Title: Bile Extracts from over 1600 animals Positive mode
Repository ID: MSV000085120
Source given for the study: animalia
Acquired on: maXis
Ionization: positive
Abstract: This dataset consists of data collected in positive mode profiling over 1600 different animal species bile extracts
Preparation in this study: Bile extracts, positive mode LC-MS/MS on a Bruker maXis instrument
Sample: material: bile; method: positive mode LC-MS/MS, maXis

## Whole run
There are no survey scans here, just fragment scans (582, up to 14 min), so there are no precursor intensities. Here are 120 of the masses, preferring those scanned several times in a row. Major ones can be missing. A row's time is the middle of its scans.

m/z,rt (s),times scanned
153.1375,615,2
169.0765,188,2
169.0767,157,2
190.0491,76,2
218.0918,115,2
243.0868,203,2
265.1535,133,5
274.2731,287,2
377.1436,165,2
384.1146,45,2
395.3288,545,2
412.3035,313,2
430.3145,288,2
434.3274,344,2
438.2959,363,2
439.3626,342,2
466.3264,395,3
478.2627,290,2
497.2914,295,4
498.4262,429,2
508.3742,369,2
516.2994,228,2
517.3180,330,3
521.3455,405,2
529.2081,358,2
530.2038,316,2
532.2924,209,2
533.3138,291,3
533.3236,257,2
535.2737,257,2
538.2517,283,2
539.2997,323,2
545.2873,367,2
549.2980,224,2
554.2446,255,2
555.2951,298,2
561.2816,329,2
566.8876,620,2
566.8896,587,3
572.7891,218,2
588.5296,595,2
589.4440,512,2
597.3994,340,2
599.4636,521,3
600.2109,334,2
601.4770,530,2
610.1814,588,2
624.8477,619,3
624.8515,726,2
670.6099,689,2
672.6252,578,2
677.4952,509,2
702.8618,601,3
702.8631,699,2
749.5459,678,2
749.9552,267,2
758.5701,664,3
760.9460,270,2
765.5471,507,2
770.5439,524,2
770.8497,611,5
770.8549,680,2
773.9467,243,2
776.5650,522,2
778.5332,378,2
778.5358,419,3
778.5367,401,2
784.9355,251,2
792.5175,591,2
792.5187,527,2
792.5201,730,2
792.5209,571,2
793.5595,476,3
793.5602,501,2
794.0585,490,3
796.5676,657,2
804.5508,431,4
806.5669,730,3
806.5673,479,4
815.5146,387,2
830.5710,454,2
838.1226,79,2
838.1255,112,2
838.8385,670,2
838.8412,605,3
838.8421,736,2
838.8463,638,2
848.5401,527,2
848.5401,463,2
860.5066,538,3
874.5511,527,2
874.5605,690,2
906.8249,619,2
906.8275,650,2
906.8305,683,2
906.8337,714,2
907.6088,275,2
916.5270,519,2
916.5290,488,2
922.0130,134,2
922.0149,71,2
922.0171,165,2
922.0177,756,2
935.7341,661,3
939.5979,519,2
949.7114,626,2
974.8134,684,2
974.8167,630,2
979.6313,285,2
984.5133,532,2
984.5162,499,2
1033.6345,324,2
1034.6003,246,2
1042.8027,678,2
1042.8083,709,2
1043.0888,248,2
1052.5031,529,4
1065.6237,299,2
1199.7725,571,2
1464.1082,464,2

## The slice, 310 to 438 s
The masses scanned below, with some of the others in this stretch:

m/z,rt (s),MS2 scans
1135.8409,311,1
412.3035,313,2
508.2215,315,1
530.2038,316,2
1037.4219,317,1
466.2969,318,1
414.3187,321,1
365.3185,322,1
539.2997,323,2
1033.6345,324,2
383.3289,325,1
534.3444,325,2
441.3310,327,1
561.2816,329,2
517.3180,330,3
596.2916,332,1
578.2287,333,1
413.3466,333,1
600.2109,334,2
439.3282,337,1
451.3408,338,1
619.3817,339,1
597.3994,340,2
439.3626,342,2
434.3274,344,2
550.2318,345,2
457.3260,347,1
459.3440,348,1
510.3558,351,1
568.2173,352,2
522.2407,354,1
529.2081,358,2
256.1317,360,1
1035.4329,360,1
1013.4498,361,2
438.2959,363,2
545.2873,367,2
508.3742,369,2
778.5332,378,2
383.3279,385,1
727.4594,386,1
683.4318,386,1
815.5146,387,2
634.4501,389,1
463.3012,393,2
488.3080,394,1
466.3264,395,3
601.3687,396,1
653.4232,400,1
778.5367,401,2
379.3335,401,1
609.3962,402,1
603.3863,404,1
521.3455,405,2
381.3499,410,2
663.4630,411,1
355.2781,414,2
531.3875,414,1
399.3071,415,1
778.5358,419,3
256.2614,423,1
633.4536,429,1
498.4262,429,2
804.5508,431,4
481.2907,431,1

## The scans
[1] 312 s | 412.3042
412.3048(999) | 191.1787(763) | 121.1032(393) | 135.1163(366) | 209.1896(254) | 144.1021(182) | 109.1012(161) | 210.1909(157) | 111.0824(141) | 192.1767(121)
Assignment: Best ion formula, uncertain: C23H42NO5+.
Peak assignments: 109.1012 C8H13+; 135.1163 C10H15+; 144.1021 C7H14NO2+; 191.1787 C14H23+; 209.1896 C14H25O+; 412.3048 C23H42NO5+ precursor

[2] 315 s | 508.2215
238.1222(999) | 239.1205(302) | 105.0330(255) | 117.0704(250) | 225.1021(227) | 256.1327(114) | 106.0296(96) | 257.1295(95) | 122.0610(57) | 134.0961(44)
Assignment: The ion is C31H30N3O4+. Class: Carboxylic acids and derivatives.
Peak assignments: 105.0330 C7H5O+; 106.0296 C6H4NO+; 117.0704 C9H9+; 122.0610 C7H8NO+; 134.0961 C9H12N+; 225.1021 C14H13N2O+; 238.1222 C16H16NO+; 256.1327 C16H18NO2+

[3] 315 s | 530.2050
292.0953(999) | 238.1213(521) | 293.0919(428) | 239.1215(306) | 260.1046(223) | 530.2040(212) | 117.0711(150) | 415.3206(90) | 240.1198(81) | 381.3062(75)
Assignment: C31H29N3NaO4+; most likely C31H29N3O4 as [M+Na]+. No structure assigned. Class: Carboxylic acids and derivatives. Another ion of the same compound would help confirm this.
Peak assignments: 117.0711 C9H9+; 530.2040 C31H29N3NaO4+ precursor

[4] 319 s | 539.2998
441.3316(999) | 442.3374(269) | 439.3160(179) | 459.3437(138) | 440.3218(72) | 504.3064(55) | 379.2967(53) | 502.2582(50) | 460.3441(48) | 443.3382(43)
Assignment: C27H48NaO7S+; most likely C27H48O7S as [M+Na]+. No structure assigned. Class: Steroids and steroid derivatives.
Possible structures for C27H48O7S [M+Na]+ (probability): CC(CO)CCCC(C)C1CCC2C3C(O)CC4C(O)C(OS(=O)(=O)O)CCC4(C)C3CCC12C 0.07; CC(C)C(CCC(C)C1CC(O)C2C3CC(O)C4CC(O)CCC4(C)C3CCC12C)OS(=O)(=O)O 0.07; something else 0.86
Peak assignments: 441.3316 C27H46NaO3+ (H2O4S lost); 459.3437 C27H48NaO4+ (SO3 lost)

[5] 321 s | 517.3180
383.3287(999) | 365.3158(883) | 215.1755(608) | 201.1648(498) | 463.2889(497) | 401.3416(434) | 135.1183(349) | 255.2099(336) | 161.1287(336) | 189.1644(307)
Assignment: C27H49O7S+; most likely C27H48O7S as [M+H]+. No structure assigned. Class: Steroids and steroid derivatives.
Peak assignments: 135.1183 C10H15+; 189.1644 C14H21+; 255.2099 C19H27+; 401.3416 C24H49O2S+; 463.2889 C27H43O4S+ (3 H2O lost)

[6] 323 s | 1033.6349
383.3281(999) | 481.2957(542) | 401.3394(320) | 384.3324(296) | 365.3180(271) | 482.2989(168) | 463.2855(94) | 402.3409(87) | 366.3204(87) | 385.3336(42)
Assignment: Best ion formula, uncertain: C54H97O14S2+.
Peak assignments: 365.3180 C27H41+; 383.3281 C27H43O+; 401.3394 C27H45O2+

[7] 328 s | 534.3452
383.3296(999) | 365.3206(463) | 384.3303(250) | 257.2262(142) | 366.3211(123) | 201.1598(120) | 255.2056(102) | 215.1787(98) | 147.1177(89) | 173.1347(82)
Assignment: Elutes with scan 4, and together they fit one molecule, C27H48O7S, as [M+Na]+ there and [M+NH4]+ here. That would make the ion C27H52NO7S+.

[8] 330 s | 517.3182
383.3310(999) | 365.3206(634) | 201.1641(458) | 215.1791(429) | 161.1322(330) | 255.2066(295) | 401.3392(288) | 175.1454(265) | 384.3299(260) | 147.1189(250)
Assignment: C27H49O7S+; most likely C27H48O7S as [M+H]+. No structure assigned. Class: Steroids and steroid derivatives.
Peak assignments: 147.1189 C8H19S+; 161.1322 C12H17+; 201.1641 C15H21+; 215.1791 C16H23+; 365.3206 C24H45S+; 383.3310 C24H47OS+

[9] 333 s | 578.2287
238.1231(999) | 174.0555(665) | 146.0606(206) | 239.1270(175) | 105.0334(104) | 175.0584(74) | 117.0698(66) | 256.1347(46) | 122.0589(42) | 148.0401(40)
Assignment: The ion is C34H32N3O6+.
Peak assignments: 105.0334 C7H5O+; 117.0698 C9H9+; 122.0589 C7H8NO+; 146.0606 C9H8NO+; 174.0555 C10H8NO2+; 238.1231 C16H16NO+; 256.1347 C16H18NO2+

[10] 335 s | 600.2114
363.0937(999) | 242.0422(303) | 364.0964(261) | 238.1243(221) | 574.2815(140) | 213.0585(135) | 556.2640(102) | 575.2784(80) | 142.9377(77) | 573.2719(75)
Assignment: C34H31N3NaO6+; most likely C34H31N3O6 as [M+Na]+. No structure assigned. Another ion of the same compound would help confirm this.
Peak assignments: 238.1243 C16H16NO+

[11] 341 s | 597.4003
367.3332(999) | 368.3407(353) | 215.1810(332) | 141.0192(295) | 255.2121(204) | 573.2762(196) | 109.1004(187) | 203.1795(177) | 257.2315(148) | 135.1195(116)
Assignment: C33H57O9+; most likely C33H56O9 as [M+H]+. No structure assigned.
Peak assignments: 109.1004 C8H13+; 141.0192 C6H5O4+; 203.1795 C15H23+; 215.1810 C16H23+; 255.2121 C19H27+; 367.3332 C27H43+

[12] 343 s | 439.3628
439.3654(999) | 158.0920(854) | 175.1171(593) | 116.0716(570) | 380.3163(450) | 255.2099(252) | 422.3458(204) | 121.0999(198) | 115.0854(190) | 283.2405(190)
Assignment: A weak lead: FA 18:1 amide of arginine, C24H46N4O3, [M+H]+.
Peak assignments: 115.0854 C5H11N2O+; 116.0716 C5H10NO2+; 121.0999 C9H13+; 158.0920 C6H12N3O2+; 175.1171 C6H15N4O2+; 380.3163 C23H42NO3+ (CH5N3 lost); 439.3654 C24H47N4O3+ precursor

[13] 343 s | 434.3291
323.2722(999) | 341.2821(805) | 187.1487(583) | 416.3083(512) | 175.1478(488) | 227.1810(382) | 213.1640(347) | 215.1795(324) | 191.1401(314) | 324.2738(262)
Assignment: [M+H]+ of C26H43NO4. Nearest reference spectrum Glycolithocholic acid, CC(CCC(=O)NCC(=O)O)C1CCC2C3CCC4CC(O)CCC4(C)C3CCC12C; the fit is partial, so an isomer is as likely.
Peak assignments: 175.1478 C13H19+; 187.1487 C14H19+; 213.1640 C16H21+; 215.1795 C16H23+; 227.1810 C17H23+; 323.2722 C24H35+; 341.2821 C24H37O+ (C2H7NO3 lost)

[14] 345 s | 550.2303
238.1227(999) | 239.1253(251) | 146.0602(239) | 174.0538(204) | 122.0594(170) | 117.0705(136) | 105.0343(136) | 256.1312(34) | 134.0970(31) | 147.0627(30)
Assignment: Ion C33H32N3O5+; neutral C33H31N3O5, RDBE 20; structure open.
Peak assignments: 105.0343 C7H5O+; 117.0705 C9H9+; 122.0594 C7H8NO+; 146.0602 C9H8NO+; 174.0538 C10H8NO2+; 238.1227 C16H16NO+

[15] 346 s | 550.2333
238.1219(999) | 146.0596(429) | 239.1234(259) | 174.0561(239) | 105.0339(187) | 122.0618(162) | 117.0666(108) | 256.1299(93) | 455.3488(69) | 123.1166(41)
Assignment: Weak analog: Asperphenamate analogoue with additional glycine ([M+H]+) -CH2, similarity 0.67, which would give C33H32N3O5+.

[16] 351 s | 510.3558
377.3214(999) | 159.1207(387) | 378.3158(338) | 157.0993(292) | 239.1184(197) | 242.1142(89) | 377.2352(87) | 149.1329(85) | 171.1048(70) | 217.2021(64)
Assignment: Best ion formula, uncertain: C25H53NO7P+. This scan alone may not settle the call.
Peak assignments: 149.1329 C11H17+; 242.1142 C8H21NO5P+; 378.3158 C20H45NO3P+

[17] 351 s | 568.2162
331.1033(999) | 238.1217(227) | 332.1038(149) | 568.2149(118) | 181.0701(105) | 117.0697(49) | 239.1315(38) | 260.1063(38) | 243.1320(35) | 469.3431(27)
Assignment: C34H31N3NaO4+; most likely C34H31N3O4 as [M+Na]+. No structure assigned. Another ion of the same compound would help confirm this.
Peak assignments: 117.0697 C9H9+; 331.1033 C18H16N2NaO3+; 568.2149 C34H31N3NaO4+ precursor

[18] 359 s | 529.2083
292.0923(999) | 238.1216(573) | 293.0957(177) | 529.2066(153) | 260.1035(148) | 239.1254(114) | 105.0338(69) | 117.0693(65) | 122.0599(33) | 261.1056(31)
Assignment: Formula C32H30N2O4, ion [M+Na]+. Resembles Asperphenamate (O=C(NC(COC(=O)C(Cc1ccccc1)NC(=O)c1ccccc1)Cc1ccccc1)c1ccccc1) but not peak for peak; possibly an isomer. Belongs to Carboxylic acids and derivatives.
Peak assignments: 105.0338 C7H5O+; 117.0693 C9H9+; 122.0599 C7H8NO+; 260.1035 C16H15NNaO+; 292.0923 C16H15NNaO3+; 529.2066 C32H30N2NaO4+ precursor

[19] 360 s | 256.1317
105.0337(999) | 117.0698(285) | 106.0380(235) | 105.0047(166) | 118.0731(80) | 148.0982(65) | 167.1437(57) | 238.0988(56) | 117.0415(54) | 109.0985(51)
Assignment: Best ion formula, uncertain: C16H18NO2+. Another ion of the same compound would help confirm this.
Peak assignments: 105.0337 C7H5O+; 117.0698 C9H9+

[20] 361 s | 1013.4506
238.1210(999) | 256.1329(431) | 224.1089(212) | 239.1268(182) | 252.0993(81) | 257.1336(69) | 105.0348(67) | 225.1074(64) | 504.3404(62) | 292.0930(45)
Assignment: The ion is C64H61N4O8+.
Peak assignments: 105.0348 C7H5O+; 224.1089 C15H14NO+; 225.1074 C7H17N2O6+; 256.1329 C16H18NO2+; 292.0930 C13H14N3O5+

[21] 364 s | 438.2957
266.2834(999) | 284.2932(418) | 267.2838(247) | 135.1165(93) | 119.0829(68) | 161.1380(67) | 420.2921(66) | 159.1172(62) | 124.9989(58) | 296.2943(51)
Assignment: C21H45NO6P+; most likely C21H44NO6P as [M+H]+. No structure assigned. Class: Glycerophospholipids.
Peak assignments: 124.9989 C2H6O4P+; 135.1165 C10H15+; 159.1172 C12H15+; 266.2834 C18H36N+; 284.2932 C18H38NO+; 296.2943 C19H38NO+

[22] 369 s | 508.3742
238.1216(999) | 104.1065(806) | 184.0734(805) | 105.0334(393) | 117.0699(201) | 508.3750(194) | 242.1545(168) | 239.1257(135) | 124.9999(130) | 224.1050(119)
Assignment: C26H55NO6P+; most likely C26H54NO6P as [M+H]+. No structure assigned.
Peak assignments: 104.1065 C5H14NO+; 105.0334 C7H5O+; 117.0699 C9H9+; 124.9999 C2H6O4P+; 184.0734 C5H15NO4P+; 242.1545 C16H20NO+; 508.3750 C26H55NO6P+ precursor

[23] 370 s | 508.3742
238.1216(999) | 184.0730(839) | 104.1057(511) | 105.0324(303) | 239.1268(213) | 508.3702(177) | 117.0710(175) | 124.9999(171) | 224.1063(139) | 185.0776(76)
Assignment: C26H55NO6P+; most likely C26H54NO6P as [M+H]+. No structure assigned. Class: Glycerophospholipids.
Peak assignments: 104.1057 C5H14NO+; 105.0324 C7H5O+; 117.0710 C9H9+; 124.9999 C2H6O4P+; 184.0730 C5H15NO4P+; 508.3702 C26H55NO6P+ precursor

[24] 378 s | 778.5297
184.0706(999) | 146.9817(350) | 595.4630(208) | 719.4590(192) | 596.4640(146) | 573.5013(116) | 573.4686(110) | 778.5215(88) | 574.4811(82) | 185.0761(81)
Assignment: The ion is C44H77NO8P+.

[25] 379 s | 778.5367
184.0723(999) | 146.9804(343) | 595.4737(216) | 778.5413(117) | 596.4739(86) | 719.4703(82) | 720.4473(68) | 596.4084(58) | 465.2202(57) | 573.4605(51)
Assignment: C44H77NO8P+; most likely C44H76NO8P as [M+H]+. No structure assigned. Class: Glycerophospholipids.
Peak assignments: 184.0723 C5H15NO4P+; 573.4605 C33H66O5P+; 596.4084 C33H59NO6P+; 596.4739 C35H67NO4P+; 719.4703 C41H68O8P+ (C3H9N lost); 778.5413 C44H77NO8P+ precursor

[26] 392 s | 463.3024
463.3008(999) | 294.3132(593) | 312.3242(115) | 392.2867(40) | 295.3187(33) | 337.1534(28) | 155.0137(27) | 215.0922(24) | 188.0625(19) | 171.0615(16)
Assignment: The ion is C25H44NaO6+. Another ion of the same compound would help confirm this.

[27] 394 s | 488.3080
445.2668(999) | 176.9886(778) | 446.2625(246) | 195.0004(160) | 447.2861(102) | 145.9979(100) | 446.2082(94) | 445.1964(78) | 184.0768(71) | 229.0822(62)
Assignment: A weak lead: LPE O-18:1, C23H48NO6P, [M+Na]+.
Peak assignments: 145.9979 C2H6NNaO3P+; 445.2668 C21H43NaO6P+ (C2H5N lost); 446.2625 C20H42NNaO6P+ (C3H6 lost)

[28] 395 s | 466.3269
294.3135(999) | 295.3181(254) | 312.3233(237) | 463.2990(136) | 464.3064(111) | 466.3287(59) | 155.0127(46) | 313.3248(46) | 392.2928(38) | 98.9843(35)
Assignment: Comes out with scan 27, and the two masses fit one molecule, C23H48NO6P, as [M+Na]+ there and [M+H]+ here. So this ion is probably C23H49NO6P+.
Possible structures for C23H48NO6P [M+H]+ (probability): CCCCCCCCC=CCCCCCCCCNCCOP(=O)(O)OCC(O)CO (in silico) 0.09; something else 0.91
Peak assignments: 294.3135 C20H40N+; 312.3233 C20H42NO+; 466.3287 C23H49NO6P+ precursor

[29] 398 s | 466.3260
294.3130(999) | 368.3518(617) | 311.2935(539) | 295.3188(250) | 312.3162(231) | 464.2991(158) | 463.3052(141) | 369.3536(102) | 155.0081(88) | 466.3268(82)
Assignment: Comes out with scan 27, and together they fit one molecule, C23H48NO6P, as [M+Na]+ there and [M+H]+ here. That would make the ion C23H49NO6P+.
Possible structures for C23H48NO6P [M+H]+ (probability): [2-ethoxy-3-(octadecanoylamino)propyl] dihydrogen phosphate, CCCCCCCCCCCCCCCCCC(=O)NCC(COP(=O)(O)O)OCC 0.08; [2-hydroxy-3-(icosanoylamino)propyl] dihydrogen phosphate, CCCCCCCCCCCCCCCCCCCC(=O)NCC(O)COP(=O)(O)O 0.06; something else 0.86
Peak assignments: 294.3130 C20H40N+; 311.2935 C20H39O2+; 368.3518 C23H46NO2+ (H3PO4 lost); 466.3268 C23H49NO6P+ precursor

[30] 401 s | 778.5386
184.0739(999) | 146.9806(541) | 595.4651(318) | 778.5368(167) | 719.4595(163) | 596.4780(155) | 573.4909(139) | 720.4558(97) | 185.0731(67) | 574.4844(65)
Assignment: [M+H]+ of PC 36:6, C44H76NO8P.
Peak assignments: 573.4909 C37H65O4+; 574.4844 C36H64NO4+; 719.4595 C41H68O8P+ (C3H9N lost); 720.4558 C40H67NO8P+ (C4H10 lost); 778.5368 C44H77NO8P+ precursor

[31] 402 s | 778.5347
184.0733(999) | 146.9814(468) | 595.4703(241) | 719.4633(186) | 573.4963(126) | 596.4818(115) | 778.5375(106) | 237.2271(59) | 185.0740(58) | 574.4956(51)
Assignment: [M+H]+ of PC 36:6, C44H76NO8P.
Peak assignments: 184.0733 C5H15NO4P+; 719.4633 C41H68O8P+ (C3H9N lost); 778.5375 C44H77NO8P+ precursor

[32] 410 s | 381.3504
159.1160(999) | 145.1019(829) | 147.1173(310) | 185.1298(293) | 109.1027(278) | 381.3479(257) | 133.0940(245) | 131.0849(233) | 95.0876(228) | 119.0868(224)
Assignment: The ion is C28H45+. Class: Steroids and steroid derivatives.
Peak assignments: 119.0868 C9H11+; 131.0849 C10H11+; 145.1019 C11H13+; 147.1173 C11H15+; 159.1160 C12H15+; 381.3479 C28H45+ precursor

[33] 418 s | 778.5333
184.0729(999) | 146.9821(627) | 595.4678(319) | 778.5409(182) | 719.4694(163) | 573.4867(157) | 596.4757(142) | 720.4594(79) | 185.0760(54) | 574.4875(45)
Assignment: [M+H]+ of PC 36:6, C44H76NO8P.
Peak assignments: 184.0729 C5H15NO4P+; 573.4867 C37H65O4+; 719.4694 C41H68O8P+ (C3H9N lost); 720.4594 C40H67NO8P+ (C4H10 lost)

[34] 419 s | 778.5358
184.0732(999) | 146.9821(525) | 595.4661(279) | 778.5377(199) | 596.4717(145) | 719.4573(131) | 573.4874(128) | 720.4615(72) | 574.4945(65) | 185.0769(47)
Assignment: [M+H]+ of PC 36:6, C44H76NO8P.
Peak assignments: 184.0732 C5H15NO4P+; 573.4874 C37H65O4+; 719.4573 C41H68O8P+ (C3H9N lost); 720.4615 C40H67NO8P+ (C4H10 lost); 778.5377 C44H77NO8P+ precursor

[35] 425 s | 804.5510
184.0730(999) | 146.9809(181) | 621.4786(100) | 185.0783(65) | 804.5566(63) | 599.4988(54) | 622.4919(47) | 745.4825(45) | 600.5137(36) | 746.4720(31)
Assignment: [M+H]+ of PC 38:7, C46H78NO8P.
Peak assignments: 184.0730 C5H15NO4P+; 745.4825 C43H70O8P+ (C3H9N lost); 804.5566 C46H79NO8P+ precursor

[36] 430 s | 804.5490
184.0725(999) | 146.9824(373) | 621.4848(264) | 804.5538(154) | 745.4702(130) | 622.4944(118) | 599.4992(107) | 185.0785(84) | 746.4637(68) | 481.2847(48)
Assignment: The ion is C44H80NNaO8P+. Class: Glycerophospholipids.
Peak assignments: 481.2847 C21H47NaO8P+; 745.4702 C41H71NaO8P+ (C3H9N lost); 804.5538 C44H80NNaO8P+ precursor

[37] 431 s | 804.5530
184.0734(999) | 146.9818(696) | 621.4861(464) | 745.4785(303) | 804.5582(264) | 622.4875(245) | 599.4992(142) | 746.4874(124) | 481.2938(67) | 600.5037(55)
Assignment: The ion is C44H80NNaO8P+.
Peak assignments: 146.9818 C2H5NaO4P+; 745.4785 C41H71NaO8P+ (C3H9N lost); 804.5582 C44H80NNaO8P+ precursor

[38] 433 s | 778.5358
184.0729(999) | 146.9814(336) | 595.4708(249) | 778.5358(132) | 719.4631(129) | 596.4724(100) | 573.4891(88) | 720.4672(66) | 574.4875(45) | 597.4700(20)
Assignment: [M+H]+ of PC 36:6, C44H76NO8P.
Peak assignments: 184.0729 C5H15NO4P+; 573.4891 C37H65O4+; 719.4631 C41H68O8P+ (C3H9N lost); 778.5358 C44H77NO8P+ precursor

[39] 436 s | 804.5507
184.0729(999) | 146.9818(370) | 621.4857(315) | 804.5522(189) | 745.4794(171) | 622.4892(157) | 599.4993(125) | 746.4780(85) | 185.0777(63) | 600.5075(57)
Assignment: The ion is C44H80NNaO8P+. Class: Glycerophospholipids.
Peak assignments: 146.9818 C2H5NaO4P+; 745.4794 C41H71NaO8P+ (C3H9N lost); 746.4780 C40H70NNaO8P+ (C4H10 lost); 804.5522 C44H80NNaO8P+ precursor

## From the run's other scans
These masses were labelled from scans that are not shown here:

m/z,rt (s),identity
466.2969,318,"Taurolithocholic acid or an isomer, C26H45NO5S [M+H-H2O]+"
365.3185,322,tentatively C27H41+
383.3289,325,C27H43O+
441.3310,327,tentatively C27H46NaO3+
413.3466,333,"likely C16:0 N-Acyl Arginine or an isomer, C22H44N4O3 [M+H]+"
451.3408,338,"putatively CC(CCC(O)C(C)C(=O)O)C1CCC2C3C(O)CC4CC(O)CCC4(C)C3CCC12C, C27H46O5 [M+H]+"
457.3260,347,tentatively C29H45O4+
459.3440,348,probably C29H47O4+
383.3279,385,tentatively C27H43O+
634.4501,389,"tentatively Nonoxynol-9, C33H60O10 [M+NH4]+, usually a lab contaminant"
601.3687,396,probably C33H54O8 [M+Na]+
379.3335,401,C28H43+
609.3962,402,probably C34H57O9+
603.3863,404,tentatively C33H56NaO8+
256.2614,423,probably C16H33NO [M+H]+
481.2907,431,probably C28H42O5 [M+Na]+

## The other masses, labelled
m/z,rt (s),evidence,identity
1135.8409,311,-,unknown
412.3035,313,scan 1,tentatively C23H42NO5+
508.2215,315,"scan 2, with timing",probably [M+H]+ of the molecule that gives 530.2038 (C31H29N3O4)
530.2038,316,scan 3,probably C31H29N3O4 [M+Na]+
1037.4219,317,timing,probably [2M+Na]+ of the molecule that gives 530.2038 (C31H29N3O4)
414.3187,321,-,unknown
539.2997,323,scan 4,probably C27H48O7S [M+Na]+
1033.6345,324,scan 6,tentatively C54H97O14S2+
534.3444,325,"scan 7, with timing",probably [M+NH4]+ of the molecule that gives 539.2997 (C27H48O7S)
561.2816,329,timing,probably [M+2Na-H]+ of the molecule that gives 517.3180 (C27H48O7S)
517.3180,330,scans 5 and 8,probably C27H48O7S [M+H]+
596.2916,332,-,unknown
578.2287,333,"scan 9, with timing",probably [M+H]+ of the molecule that gives 600.2109 (C34H31N3O6)
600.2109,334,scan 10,probably C34H31N3O6 [M+Na]+
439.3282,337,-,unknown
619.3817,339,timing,probably [M+Na]+ of the molecule that gives 597.3994 (C33H56O9)
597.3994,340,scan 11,probably C33H56O9 [M+H]+
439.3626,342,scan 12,"tentatively FA 18:1 amide of arginine, C24H46N4O3 [M+H]+"
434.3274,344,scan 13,"tentatively Glycolithocholic acid or an isomer, C26H43NO4 [M+H]+"
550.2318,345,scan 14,C33H32N3O5+
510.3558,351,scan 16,tentatively C25H53NO7P+
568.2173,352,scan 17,probably C34H31N3O4 [M+Na]+
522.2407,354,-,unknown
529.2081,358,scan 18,"tentatively Asperphenamate or an isomer, C32H30N2O4 [M+Na]+"
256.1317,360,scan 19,tentatively C16H18NO2+
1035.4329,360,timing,probably [2M+Na]+ of the molecule that gives 529.2081 (tentatively Asperphenamate or an isomer)
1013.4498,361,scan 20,C64H61N4O8+
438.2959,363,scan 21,probably C21H44NO6P [M+H]+
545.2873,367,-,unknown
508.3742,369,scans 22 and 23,probably C26H54NO6P [M+H]+
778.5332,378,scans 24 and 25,probably C44H76NO8P [M+H]+
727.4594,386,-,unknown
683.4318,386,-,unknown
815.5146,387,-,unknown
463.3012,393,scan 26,probably C25H44NaO6+
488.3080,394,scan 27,"tentatively LPE O-18:1, C23H48NO6P [M+Na]+"
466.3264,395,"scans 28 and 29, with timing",probably [M+H]+ of the molecule that gives 488.3080 (tentatively LPE O-18:1)
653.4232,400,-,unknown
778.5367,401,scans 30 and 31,"PC 36:6, C44H76NO8P [M+H]+"
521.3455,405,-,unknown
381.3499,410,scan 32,C28H45+
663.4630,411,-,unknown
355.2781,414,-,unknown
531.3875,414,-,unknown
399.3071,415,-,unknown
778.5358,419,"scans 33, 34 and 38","PC 36:6, C44H76NO8P [M+H]+"
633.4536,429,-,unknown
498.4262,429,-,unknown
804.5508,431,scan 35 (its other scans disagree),"PC 38:7, C46H78NO8P [M+H]+"

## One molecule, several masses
- At 316 s, 3 masses probably come from one molecule, C31H29N3O4: 530.2038 [M+Na]+, 508.2215 [M+H]+ and 1037.4219 [2M+Na]+.
- At 323 s, 2 masses probably come from one molecule, C27H48O7S: 539.2997 [M+Na]+ and 534.3444 [M+NH4]+.
- At 330 s, 2 masses probably come from one molecule, C27H48O7S: 517.3180 [M+H]+ and 561.2816 [M+2Na-H]+.
- At 334 s, 2 masses probably come from one molecule, C34H31N3O6: 600.2109 [M+Na]+ and 578.2287 [M+H]+.
- At 340 s, 2 masses probably come from one molecule, C33H56O9: 597.3994 [M+H]+ and 619.3817 [M+Na]+.
- At 358 s, 2 masses probably come from one molecule, tentatively Asperphenamate or an isomer (C32H30N2O4): 529.2081 [M+Na]+ and 1035.4329 [2M+Na]+.
- At 394 s, 2 masses probably come from one molecule, tentatively LPE O-18:1 (C23H48NO6P): 488.3080 [M+Na]+ and 466.3264 [M+H]+.